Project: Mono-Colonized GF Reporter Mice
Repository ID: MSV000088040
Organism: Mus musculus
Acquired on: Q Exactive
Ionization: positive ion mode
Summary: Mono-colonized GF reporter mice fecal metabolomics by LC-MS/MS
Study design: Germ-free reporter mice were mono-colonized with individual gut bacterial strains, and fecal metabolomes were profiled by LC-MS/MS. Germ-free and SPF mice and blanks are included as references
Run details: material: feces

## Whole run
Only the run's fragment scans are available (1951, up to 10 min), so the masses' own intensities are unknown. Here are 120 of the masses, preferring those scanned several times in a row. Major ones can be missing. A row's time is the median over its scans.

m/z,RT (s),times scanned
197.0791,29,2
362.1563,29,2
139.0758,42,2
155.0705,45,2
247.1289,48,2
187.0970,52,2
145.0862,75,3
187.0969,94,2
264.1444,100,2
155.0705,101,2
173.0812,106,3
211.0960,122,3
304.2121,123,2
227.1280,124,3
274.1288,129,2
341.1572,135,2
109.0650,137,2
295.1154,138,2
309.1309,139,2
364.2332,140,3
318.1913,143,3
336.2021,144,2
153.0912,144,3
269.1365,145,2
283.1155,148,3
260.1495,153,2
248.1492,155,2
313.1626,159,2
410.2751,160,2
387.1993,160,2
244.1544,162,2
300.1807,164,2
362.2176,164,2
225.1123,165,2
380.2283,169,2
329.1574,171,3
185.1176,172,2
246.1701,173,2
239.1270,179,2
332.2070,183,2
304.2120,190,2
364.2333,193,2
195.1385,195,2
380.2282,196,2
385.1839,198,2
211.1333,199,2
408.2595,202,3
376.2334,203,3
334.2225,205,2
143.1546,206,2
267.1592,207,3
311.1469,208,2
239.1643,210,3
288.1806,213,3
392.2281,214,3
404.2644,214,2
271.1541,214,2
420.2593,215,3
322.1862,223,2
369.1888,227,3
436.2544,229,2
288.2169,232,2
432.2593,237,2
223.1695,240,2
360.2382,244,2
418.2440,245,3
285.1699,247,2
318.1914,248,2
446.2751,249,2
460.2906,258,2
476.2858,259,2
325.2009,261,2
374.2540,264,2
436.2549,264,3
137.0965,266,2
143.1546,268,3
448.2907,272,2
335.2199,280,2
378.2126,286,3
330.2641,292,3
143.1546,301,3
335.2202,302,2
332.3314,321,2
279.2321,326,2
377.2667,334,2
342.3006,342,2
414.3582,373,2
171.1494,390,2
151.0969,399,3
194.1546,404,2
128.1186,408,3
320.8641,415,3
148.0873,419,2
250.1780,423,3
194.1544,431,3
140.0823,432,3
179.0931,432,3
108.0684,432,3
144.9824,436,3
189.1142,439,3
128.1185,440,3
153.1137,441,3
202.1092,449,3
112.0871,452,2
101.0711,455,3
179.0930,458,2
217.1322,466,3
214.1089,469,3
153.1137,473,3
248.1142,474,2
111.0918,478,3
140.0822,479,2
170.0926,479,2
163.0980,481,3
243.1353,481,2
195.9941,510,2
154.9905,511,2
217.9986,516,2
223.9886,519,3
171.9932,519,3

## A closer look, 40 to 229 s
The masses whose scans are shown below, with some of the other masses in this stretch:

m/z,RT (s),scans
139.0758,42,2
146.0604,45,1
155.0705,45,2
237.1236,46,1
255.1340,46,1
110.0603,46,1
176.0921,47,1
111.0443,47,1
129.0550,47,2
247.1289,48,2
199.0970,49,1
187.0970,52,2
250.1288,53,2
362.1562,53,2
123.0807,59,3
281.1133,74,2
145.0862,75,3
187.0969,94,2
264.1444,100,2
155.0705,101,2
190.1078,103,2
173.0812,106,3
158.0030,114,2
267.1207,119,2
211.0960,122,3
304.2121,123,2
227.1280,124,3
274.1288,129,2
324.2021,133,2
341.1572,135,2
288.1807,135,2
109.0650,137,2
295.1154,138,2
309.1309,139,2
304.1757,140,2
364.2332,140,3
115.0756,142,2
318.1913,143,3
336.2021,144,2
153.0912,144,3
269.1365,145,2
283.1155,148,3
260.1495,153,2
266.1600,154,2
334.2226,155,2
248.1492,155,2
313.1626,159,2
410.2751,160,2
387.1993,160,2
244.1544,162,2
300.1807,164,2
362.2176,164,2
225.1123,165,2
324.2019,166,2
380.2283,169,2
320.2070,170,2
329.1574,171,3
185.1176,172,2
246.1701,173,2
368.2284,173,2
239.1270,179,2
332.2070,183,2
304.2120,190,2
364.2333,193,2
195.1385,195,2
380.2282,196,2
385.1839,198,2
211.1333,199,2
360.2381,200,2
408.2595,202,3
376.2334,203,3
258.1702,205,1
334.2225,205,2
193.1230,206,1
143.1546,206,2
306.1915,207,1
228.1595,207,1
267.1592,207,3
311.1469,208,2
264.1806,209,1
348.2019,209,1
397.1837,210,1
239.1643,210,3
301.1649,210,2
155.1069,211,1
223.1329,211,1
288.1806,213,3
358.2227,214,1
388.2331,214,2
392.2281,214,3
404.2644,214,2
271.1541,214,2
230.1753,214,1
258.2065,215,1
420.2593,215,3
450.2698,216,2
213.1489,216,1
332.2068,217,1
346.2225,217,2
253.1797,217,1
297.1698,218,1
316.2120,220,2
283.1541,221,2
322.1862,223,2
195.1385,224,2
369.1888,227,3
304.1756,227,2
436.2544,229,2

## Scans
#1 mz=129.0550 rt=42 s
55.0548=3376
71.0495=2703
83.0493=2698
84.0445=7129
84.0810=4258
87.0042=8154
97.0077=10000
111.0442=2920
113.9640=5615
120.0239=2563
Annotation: Neutral losses: H2O to 111.0442, CH2O2 to 83.0493, C2H2O3 to 55.0548. Fragments with one fitting formula: 111.0442 C6H7O2+, 84.0445 C4H6NO+, 83.0493 C5H7O+, 71.0495 C4H7O+, 55.0548 C4H7+.

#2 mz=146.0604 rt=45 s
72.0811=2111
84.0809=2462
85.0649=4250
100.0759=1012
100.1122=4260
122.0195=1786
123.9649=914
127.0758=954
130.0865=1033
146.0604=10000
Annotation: Best ion formula, uncertain: C9H8NO+. Possibly formed in the source. Some main peaks are unassigned, so the spectrum may be mixed.

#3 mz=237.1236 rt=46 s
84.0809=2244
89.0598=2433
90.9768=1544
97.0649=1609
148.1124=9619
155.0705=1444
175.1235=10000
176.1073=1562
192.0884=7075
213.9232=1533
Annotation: Best ion formula, uncertain: C12H17N2O3+.
Possible structures for C12H18N2O4 [M+H-H2O]+ (probability): 0.23 pyrraline, NC(CCCCn1c(C=O)ccc1CO)C(=O)O; 0.77 none of these
Annotated peaks: 84.0809 C5H10N+; 97.0649 C6H9O+; 148.1124 C10H14N+; 155.0705 C8H11O3+; 175.1235 C11H15N2+; 176.1073 C11H14NO+

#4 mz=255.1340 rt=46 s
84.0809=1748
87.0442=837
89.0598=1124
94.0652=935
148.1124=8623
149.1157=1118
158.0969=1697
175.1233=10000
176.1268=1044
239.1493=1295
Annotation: Tentatively pyrraline, NC(CCCCn1c(C=O)ccc1CO)C(=O)O (C12H18N2O4, [M+H]+). Likely class: Carboxylic acids and derivatives.
Possible structures for C12H18N2O4 [M+H]+ (probability): 0.68 pyrraline, NC(CCCCn1c(C=O)ccc1CO)C(=O)O; 0.04 NC(CCCCc1cc(CO)[nH]c1C=O)C(=O)O; 0.28 none of these
Annotated peaks: 84.0809 C5H10N+; 87.0442 C4H7O2+; 89.0598 C4H9O2+; 94.0652 C6H8N+; 148.1124 C10H14N+; 158.0969 C11H12N+; 175.1233 C11H15N2+

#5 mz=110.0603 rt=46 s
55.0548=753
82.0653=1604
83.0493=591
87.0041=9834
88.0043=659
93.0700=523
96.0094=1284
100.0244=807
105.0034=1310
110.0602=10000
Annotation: Best ion formula, uncertain: C6H8NO+. The call may need more than this one scan. Some main peaks are unassigned, so the spectrum may be mixed.

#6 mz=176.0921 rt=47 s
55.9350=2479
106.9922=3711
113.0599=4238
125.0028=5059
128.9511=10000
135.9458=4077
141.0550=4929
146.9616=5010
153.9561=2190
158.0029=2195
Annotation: C7H14NO4+; most likely C7H10O4 as [M+NH4]+. No structure assigned. Some main peaks are unassigned, so the spectrum may be mixed.

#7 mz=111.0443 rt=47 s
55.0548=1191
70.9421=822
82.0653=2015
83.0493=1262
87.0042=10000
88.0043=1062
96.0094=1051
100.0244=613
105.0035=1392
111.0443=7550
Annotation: C6H7O2+; most likely C6H6O2 as [M+H]+. No structure assigned.

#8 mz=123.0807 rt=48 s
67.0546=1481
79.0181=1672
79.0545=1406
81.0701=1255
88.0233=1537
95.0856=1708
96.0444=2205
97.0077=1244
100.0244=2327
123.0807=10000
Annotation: C8H11O+; most likely C8H10O as [M+H]+. No structure assigned.

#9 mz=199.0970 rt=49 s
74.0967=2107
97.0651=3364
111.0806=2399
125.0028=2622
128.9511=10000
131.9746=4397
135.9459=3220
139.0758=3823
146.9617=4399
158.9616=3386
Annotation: The ion is C10H15O4+. A better scan would help confirm this. Some main peaks are unassigned, so the spectrum may be mixed.

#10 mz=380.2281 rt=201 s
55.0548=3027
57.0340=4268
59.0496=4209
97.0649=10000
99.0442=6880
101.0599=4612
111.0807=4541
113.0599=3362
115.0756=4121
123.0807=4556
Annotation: C17H34NO8+; most likely C17H30O8 as [M+NH4]+. No structure assigned.
Annotated peaks: 55.0548 C4H7+; 57.0340 C3H5O+; 59.0496 C3H7O+; 97.0649 C6H9O+; 99.0442 C5H7O2+; 101.0599 C5H9O2+; 111.0807 C7H11O+; 113.0599 C6H9O2+; 115.0756 C6H11O2+

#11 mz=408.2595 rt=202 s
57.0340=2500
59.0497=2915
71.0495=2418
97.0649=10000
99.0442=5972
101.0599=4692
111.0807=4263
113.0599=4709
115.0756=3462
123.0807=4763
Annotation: C19H38NO8+; most likely C19H34O8 as [M+NH4]+. No structure assigned.
Annotated peaks: 57.0340 C3H5O+; 59.0497 C3H7O+; 71.0495 C4H7O+; 97.0649 C6H9O+; 99.0442 C5H7O2+; 101.0599 C5H9O2+; 111.0807 C7H11O+; 113.0599 C6H9O2+; 115.0756 C6H11O2+

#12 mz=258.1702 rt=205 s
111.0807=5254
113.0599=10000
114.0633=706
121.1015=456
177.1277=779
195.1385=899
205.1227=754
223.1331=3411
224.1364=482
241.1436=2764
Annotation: The ion is C13H24NO4+.
Annotated peaks: 111.0807 C7H11O+; 113.0599 C6H9O2+; 177.1277 C12H17O+; 195.1385 C12H19O2+; 205.1227 C13H17O2+; 223.1331 C13H19O3+; 241.1436 C13H21O4+

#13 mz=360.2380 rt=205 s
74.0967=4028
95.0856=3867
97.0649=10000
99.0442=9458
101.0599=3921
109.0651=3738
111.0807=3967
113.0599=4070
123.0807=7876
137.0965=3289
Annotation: The ion is C18H34NO6+.
Annotated peaks: 95.0856 C7H11+; 97.0649 C6H9O+; 99.0442 C5H7O2+; 101.0599 C5H9O2+; 109.0651 C7H9O+; 111.0807 C7H11O+; 113.0599 C6H9O2+

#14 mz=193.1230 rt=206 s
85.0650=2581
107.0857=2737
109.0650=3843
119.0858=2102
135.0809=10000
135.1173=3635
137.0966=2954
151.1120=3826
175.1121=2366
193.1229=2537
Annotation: The ion is C12H17O2+.
Annotated peaks: 85.0650 C5H9O+; 107.0857 C8H11+; 109.0650 C7H9O+; 119.0858 C9H11+; 135.0809 C9H11O+; 135.1173 C10H15+; 151.1120 C10H15O+; 175.1121 C12H15O+; 193.1229 precursor

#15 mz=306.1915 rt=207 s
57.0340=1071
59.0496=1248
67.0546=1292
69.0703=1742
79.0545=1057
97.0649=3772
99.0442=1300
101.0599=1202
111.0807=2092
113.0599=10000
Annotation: C14H28NO6+; most likely C14H24O6 as [M+NH4]+. No structure assigned.
Annotated peaks: 57.0340 C3H5O+; 59.0496 C3H7O+; 67.0546 C5H7+; 69.0703 C5H9+; 79.0545 C6H7+; 97.0649 C6H9O+; 99.0442 C5H7O2+; 101.0599 C5H9O2+; 111.0807 C7H11O+; 113.0599 C6H9O2+

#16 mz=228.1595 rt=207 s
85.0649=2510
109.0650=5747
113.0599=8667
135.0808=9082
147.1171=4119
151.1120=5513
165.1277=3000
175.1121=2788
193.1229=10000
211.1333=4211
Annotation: The ion is C12H22NO3+.
Annotated peaks: 85.0649 C5H9O+; 109.0650 C7H9O+; 113.0599 C6H9O2+; 135.0808 C9H11O+; 147.1171 C11H15+; 151.1120 C10H15O+; 165.1277 C11H17O+; 175.1121 C12H15O+; 193.1229 C12H17O2+; 211.1333 C12H19O3+

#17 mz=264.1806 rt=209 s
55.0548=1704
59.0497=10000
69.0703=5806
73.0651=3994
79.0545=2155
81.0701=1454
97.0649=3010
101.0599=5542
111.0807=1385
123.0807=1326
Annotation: C12H26NO5+; most likely C12H22O5 as [M+NH4]+. No structure assigned.
Annotated peaks: 55.0548 C4H7+; 59.0497 C3H7O+; 69.0703 C5H9+; 73.0651 C4H9O+; 79.0545 C6H7+; 81.0701 C6H9+; 97.0649 C6H9O+; 101.0599 C5H9O2+; 111.0807 C7H11O+

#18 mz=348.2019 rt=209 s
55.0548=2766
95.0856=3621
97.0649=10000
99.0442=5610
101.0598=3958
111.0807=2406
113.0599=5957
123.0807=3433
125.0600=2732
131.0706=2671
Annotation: The ion is C16H30NO7+.
Annotated peaks: 55.0548 C4H7+; 95.0856 C7H11+; 97.0649 C6H9O+; 99.0442 C5H7O2+; 101.0598 C5H9O2+; 111.0807 C7H11O+; 113.0599 C6H9O2+; 125.0600 C7H9O2+; 131.0706 C6H11O3+

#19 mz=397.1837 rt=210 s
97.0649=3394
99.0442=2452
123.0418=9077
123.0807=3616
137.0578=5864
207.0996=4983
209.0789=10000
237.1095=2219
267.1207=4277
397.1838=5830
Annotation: C18H30NaO8+; most likely C18H30O8 as [M+Na]+. No structure assigned.
Annotated peaks: 97.0649 C6H9O+; 99.0442 C5H7O2+; 123.0418 C5H8NaO2+; 137.0578 C6H10NaO2+; 207.0996 C10H16NaO3+; 209.0789 C9H14NaO4+; 237.1095 C11H18NaO4+; 267.1207 C12H20NaO5+; 397.1838 precursor

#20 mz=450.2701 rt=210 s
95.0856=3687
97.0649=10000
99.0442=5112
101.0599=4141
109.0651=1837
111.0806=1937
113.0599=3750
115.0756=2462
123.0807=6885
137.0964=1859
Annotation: C21H40NO9+; most likely C21H36O9 as [M+NH4]+. No structure assigned.
Annotated peaks: 95.0856 C7H11+; 97.0649 C6H9O+; 99.0442 C5H7O2+; 101.0599 C5H9O2+; 109.0651 C7H9O+; 111.0806 C7H11O+; 113.0599 C6H9O2+; 115.0756 C6H11O2+

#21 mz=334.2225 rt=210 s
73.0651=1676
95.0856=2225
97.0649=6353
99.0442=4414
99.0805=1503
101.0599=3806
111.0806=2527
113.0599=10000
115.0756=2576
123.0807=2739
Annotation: C16H32NO6+; most likely C16H28O6 as [M+NH4]+. No structure assigned.
Annotated peaks: 73.0651 C4H9O+; 95.0856 C7H11+; 97.0649 C6H9O+; 99.0442 C5H7O2+; 99.0805 C6H11O+; 101.0599 C5H9O2+; 111.0806 C7H11O+; 113.0599 C6H9O2+; 115.0756 C6H11O2+

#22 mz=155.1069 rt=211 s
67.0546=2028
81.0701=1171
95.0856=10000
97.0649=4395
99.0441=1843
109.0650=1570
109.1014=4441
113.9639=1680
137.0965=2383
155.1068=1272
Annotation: The ion is C9H15O2+.
Annotated peaks: 67.0546 C5H7+; 81.0701 C6H9+; 95.0856 C7H11+; 97.0649 C6H9O+; 99.0441 C5H7O2+; 109.0650 C7H9O+; 109.1014 C8H13+; 155.1068 precursor

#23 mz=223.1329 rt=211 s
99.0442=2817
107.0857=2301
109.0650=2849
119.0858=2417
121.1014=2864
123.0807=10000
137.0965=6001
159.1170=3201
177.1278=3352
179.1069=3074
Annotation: The ion is C13H19O3+.
Annotated peaks: 99.0442 C5H7O2+; 107.0857 C8H11+; 109.0650 C7H9O+; 119.0858 C9H11+; 159.1170 C12H15+; 177.1278 C12H17O+; 179.1069 C11H15O2+

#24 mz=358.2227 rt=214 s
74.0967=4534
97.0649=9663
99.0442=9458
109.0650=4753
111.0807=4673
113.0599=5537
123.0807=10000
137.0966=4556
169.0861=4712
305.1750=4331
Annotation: Best ion formula, uncertain: C18H32NO6+.
Annotated peaks: 97.0649 C6H9O+; 99.0442 C5H7O2+; 109.0650 C7H9O+; 111.0807 C7H11O+; 113.0599 C6H9O2+; 169.0861 C9H13O3+; 305.1750 C18H25O4+

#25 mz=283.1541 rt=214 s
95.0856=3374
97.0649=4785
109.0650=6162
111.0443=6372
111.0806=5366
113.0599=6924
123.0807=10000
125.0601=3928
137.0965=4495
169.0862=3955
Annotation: The ion is C15H23O5+.
Annotated peaks: 95.0856 C7H11+; 97.0649 C6H9O+; 109.0650 C7H9O+; 111.0443 C6H7O2+; 111.0806 C7H11O+; 113.0599 C6H9O2+; 125.0601 C7H9O2+; 169.0862 C9H13O3+

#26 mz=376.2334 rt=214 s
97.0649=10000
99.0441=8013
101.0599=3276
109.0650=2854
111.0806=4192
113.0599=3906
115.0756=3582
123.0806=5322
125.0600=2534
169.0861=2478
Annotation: The ion is C18H34NO7+.
Annotated peaks: 97.0649 C6H9O+; 99.0441 C5H7O2+; 101.0599 C5H9O2+; 109.0650 C7H9O+; 111.0806 C7H11O+; 113.0599 C6H9O2+; 115.0756 C6H11O2+; 125.0600 C7H9O2+; 169.0861 C9H13O3+

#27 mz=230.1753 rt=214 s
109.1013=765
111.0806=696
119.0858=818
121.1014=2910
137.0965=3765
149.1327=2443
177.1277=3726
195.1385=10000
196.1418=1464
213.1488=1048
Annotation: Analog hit: 2-((1S)-1-Hydroxypentyl)-4-methoxy-2,3-dihydropyran-6-one | CCCCC(O)C1CC(OC)=CC(=O)O1 | [M+NH4]+ | delta -1.9793 | +CH2 -O. That gives C12H20O3 ([M+NH4]+). The scaffold is a hypothesis.
Annotated peaks: 109.1013 C8H13+; 111.0806 C7H11O+; 119.0858 C9H11+; 149.1327 C11H17+; 177.1277 C12H17O+; 195.1385 C12H19O2+; 213.1488 C12H21O3+

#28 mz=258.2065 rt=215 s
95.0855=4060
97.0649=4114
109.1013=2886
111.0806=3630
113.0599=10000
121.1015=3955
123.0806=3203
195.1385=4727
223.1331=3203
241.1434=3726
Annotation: C14H28NO3+; most likely C14H24O3 as [M+NH4]+. No structure assigned.
Annotated peaks: 95.0855 C7H11+; 97.0649 C6H9O+; 109.1013 C8H13+; 111.0806 C7H11O+; 113.0599 C6H9O2+; 195.1385 C12H19O2+

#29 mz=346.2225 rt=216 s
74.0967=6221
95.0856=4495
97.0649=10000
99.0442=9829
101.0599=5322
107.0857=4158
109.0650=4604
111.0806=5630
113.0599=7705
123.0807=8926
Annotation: The ion is C17H32NO6+.
Annotated peaks: 95.0856 C7H11+; 97.0649 C6H9O+; 99.0442 C5H7O2+; 101.0599 C5H9O2+; 107.0857 C8H11+; 109.0650 C7H9O+; 111.0806 C7H11O+; 113.0599 C6H9O2+

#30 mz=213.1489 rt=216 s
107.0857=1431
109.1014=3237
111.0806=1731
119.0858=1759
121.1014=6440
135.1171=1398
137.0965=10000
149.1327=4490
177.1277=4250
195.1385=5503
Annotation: Comes out with scan 27, and together they fit one molecule, C12H20O3, as [M+NH4]+ there and [M+H]+ here. That would make the ion C12H21O3+.
Annotated peaks: 107.0857 C8H11+; 109.1014 C8H13+; 111.0806 C7H11O+; 119.0858 C9H11+; 135.1171 C10H15+; 149.1327 C11H17+; 177.1277 C12H17O+; 195.1385 C12H19O2+

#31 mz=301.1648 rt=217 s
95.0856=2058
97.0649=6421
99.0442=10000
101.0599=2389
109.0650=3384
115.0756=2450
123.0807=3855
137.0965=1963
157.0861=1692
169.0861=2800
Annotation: The ion is C15H25O6+.
Annotated peaks: 95.0856 C7H11+; 97.0649 C6H9O+; 99.0442 C5H7O2+; 101.0599 C5H9O2+; 109.0650 C7H9O+; 115.0756 C6H11O2+; 157.0861 C8H13O3+; 169.0861 C9H13O3+

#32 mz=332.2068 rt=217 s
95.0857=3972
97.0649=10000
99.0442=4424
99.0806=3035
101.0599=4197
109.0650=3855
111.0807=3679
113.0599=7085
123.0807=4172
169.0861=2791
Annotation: The ion is C16H30NO6+.
Annotated peaks: 95.0857 C7H11+; 97.0649 C6H9O+; 99.0442 C5H7O2+; 99.0806 C6H11O+; 101.0599 C5H9O2+; 109.0650 C7H9O+; 111.0807 C7H11O+; 113.0599 C6H9O2+; 169.0861 C9H13O3+

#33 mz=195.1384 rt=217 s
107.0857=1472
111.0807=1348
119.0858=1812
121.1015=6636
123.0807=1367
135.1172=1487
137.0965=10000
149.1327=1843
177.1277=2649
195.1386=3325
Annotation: The ion is C12H19O2+.
Annotated peaks: 107.0857 C8H11+; 111.0807 C7H11O+; 119.0858 C9H11+; 135.1172 C10H15+; 149.1327 C11H17+; 177.1277 C12H17O+; 195.1386 precursor

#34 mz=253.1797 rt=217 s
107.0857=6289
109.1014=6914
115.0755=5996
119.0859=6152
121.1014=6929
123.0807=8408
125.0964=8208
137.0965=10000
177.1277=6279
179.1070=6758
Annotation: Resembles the [M+H]+ spectrum of b-Caryophyllene oxide (C=C1CCC2OC2(C)CCC2C1CC2(C)C, m/z 221.1900); the precursor differs by +O2. So [M+H]+ of C15H24O3. The link is tentative.
Annotated peaks: 107.0857 C8H11+; 109.1014 C8H13+; 115.0755 C6H11O2+; 119.0859 C9H11+; 125.0964 C8H13O+; 179.1070 C11H15O2+

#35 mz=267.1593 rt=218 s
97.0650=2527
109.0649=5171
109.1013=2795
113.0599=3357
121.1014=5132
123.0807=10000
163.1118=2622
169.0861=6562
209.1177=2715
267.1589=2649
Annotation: The ion is C15H23O4+.
Annotated peaks: 97.0650 C6H9O+; 109.0649 C7H9O+; 109.1013 C8H13+; 113.0599 C6H9O2+; 163.1118 C11H15O+; 169.0861 C9H13O3+; 209.1177 C12H17O3+; 267.1589 precursor

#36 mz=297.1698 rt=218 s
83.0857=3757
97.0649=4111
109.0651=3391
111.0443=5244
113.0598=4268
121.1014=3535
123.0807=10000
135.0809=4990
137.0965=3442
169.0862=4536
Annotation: The ion is C16H25O5+.
Annotated peaks: 83.0857 C6H11+; 97.0649 C6H9O+; 109.0651 C7H9O+; 111.0443 C6H7O2+; 113.0598 C6H9O2+; 135.0809 C9H11O+; 169.0862 C9H13O3+

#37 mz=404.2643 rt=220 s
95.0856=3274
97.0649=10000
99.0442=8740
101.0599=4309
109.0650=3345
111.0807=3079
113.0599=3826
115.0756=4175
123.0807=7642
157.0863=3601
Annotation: The ion is C20H38NO7+.
Annotated peaks: 95.0856 C7H11+; 97.0649 C6H9O+; 99.0442 C5H7O2+; 101.0599 C5H9O2+; 109.0650 C7H9O+; 111.0807 C7H11O+; 113.0599 C6H9O2+; 115.0756 C6H11O2+; 157.0863 C8H13O3+

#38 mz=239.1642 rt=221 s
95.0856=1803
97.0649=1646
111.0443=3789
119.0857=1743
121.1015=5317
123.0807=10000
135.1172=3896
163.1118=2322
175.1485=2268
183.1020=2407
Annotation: C14H23O3+; most likely C14H22O3 as [M+H]+. No structure assigned.
Annotated peaks: 95.0856 C7H11+; 97.0649 C6H9O+; 111.0443 C6H7O2+; 119.0857 C9H11+; 135.1172 C10H15+; 163.1118 C11H15O+; 175.1485 C13H19+; 183.1020 C10H15O3+

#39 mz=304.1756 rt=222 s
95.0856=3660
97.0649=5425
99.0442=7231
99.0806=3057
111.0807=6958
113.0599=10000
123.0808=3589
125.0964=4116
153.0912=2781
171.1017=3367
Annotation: C14H26NO6+; most likely C14H22O6 as [M+NH4]+. No structure assigned.
Annotated peaks: 95.0856 C7H11+; 97.0649 C6H9O+; 99.0442 C5H7O2+; 99.0806 C6H11O+; 111.0807 C7H11O+; 113.0599 C6H9O2+; 125.0964 C8H13O+; 153.0912 C9H13O2+; 171.1017 C9H15O3+

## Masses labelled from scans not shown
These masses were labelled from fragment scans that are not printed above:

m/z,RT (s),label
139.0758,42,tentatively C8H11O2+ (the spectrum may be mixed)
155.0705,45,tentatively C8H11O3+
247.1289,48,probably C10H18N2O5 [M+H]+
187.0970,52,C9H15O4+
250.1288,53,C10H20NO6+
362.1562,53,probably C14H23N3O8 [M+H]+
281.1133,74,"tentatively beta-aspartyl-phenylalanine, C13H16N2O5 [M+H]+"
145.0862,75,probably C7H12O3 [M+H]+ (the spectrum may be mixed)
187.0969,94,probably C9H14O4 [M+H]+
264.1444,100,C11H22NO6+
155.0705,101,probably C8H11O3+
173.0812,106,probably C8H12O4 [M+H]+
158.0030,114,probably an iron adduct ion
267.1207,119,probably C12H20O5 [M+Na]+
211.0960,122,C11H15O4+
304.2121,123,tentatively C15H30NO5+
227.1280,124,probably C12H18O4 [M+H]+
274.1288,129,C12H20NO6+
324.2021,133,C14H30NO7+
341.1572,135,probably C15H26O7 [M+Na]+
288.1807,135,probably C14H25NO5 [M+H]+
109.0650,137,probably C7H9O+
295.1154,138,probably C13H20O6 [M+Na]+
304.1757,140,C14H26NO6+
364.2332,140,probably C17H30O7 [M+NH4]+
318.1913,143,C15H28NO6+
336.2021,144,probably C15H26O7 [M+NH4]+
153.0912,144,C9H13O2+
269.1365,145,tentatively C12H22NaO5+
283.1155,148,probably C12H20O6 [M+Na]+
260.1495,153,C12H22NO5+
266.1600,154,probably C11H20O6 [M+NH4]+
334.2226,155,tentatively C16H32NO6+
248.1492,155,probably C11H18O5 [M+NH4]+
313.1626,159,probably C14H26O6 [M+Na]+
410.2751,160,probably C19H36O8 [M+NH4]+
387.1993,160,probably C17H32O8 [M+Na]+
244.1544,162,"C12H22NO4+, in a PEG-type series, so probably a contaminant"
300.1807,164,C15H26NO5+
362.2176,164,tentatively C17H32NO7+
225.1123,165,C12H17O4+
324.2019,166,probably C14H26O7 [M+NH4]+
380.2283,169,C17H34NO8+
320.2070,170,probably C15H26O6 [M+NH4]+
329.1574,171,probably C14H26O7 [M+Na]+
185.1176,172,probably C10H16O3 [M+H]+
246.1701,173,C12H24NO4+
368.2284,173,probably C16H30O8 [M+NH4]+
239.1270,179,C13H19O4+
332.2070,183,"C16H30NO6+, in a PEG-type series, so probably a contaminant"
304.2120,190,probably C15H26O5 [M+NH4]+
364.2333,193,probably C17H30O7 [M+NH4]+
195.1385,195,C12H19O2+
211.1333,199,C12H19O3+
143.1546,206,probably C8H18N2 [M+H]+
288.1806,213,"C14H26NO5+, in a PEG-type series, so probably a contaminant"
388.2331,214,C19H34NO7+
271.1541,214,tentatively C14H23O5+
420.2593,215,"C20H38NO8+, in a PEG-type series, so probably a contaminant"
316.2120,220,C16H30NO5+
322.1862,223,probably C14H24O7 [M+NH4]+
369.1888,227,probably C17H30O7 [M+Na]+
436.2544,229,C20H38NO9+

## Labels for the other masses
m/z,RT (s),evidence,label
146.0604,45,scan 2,tentatively C9H8NO+ (the spectrum may be mixed)
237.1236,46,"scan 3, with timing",probably [M+H-H2O]+ of the molecule that gives 255.1340 (tentatively pyrraline)
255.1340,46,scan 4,"tentatively pyrraline, C12H18N2O4 [M+H]+"
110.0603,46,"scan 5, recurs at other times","tentatively C6H8NO+ (the spectrum may be mixed) (perhaps background, or a peak's tail)"
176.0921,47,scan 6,probably C7H10O4 [M+NH4]+ (the spectrum may be mixed)
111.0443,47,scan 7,probably C6H6O2 [M+H]+
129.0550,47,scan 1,unknown
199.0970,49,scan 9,probably C10H15O4+ (the spectrum may be mixed)
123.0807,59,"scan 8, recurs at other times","probably C8H10O [M+H]+ (perhaps background, or a peak's tail)"
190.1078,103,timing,probably [M+NH4]+ of the molecule that gives 173.0812 (C8H12O4)
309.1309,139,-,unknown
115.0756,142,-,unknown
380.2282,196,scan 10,probably C17H30O8 [M+NH4]+
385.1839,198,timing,probably [M+Na]+ of the molecule that gives 380.2282 (C17H30O8)
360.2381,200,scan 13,C18H34NO6+
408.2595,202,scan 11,probably C19H34O8 [M+NH4]+
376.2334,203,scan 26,"C18H34NO7+, in a PEG-type series, so probably a contaminant"
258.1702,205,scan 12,C13H24NO4+
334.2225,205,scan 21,probably C16H28O6 [M+NH4]+
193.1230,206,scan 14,C12H17O2+
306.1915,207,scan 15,"probably C14H24O6 [M+NH4]+, in a PEG-type series, so probably a contaminant"
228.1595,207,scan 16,C12H22NO3+
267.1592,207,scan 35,C15H23O4+
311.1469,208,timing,"probably [M+Na]+ of the molecule that gives 306.1915 (C14H24O6), in a PEG-type series, so probably a contaminant"
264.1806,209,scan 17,probably C12H22O5 [M+NH4]+
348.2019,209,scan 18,C16H30NO7+
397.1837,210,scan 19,probably C18H30O8 [M+Na]+
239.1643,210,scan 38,probably C14H22O3 [M+H]+
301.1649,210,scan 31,C15H25O6+
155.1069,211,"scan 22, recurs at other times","C9H15O2+ (perhaps background, or a peak's tail)"
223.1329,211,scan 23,C13H19O3+
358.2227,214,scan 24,tentatively C18H32NO6+
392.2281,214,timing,probably [M+NH4]+ of the molecule that gives 397.1837 (C18H30O8)
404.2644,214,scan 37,C20H38NO7+
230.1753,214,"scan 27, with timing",probably [M+NH4]+ of the molecule that gives 213.1489 (C12H20O3)
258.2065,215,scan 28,probably C14H24O3 [M+NH4]+
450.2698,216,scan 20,probably C21H36O9 [M+NH4]+
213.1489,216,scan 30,probably C12H20O3 [M+H]+
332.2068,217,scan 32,"C16H30NO6+, in a PEG-type series, so probably a contaminant"
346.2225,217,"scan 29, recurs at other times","C17H32NO6+ (perhaps background, or a peak's tail)"
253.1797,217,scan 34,probably C15H24O3 [M+H]+
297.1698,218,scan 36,C16H25O5+
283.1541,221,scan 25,C15H23O5+
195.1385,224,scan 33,C12H19O2+
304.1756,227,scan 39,probably C14H22O6 [M+NH4]+

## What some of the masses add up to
- At 46 s, 2 masses probably come from one molecule, tentatively pyrraline (C12H18N2O4): 255.1340 [M+H]+ and 237.1236 [M+H-H2O]+.
- At 106 s, 2 masses probably come from one molecule, C8H12O4: 173.0812 [M+H]+ and 190.1078 [M+NH4]+.
- At 196 s, 2 masses probably come from one molecule, C17H30O8: 380.2282 [M+NH4]+ and 385.1839 [M+Na]+.
- At 207 s, 2 masses probably come from one molecule, C14H24O6, in a PEG-type series, so probably a contaminant: 306.1915 [M+NH4]+ and 311.1469 [M+Na]+.
- At 210 s, 2 masses probably come from one molecule, C18H30O8: 397.1837 [M+Na]+ and 392.2281 [M+NH4]+.
- At 216 s, 2 masses probably come from one molecule, C12H20O3: 213.1489 [M+H]+ and 230.1753 [M+NH4]+.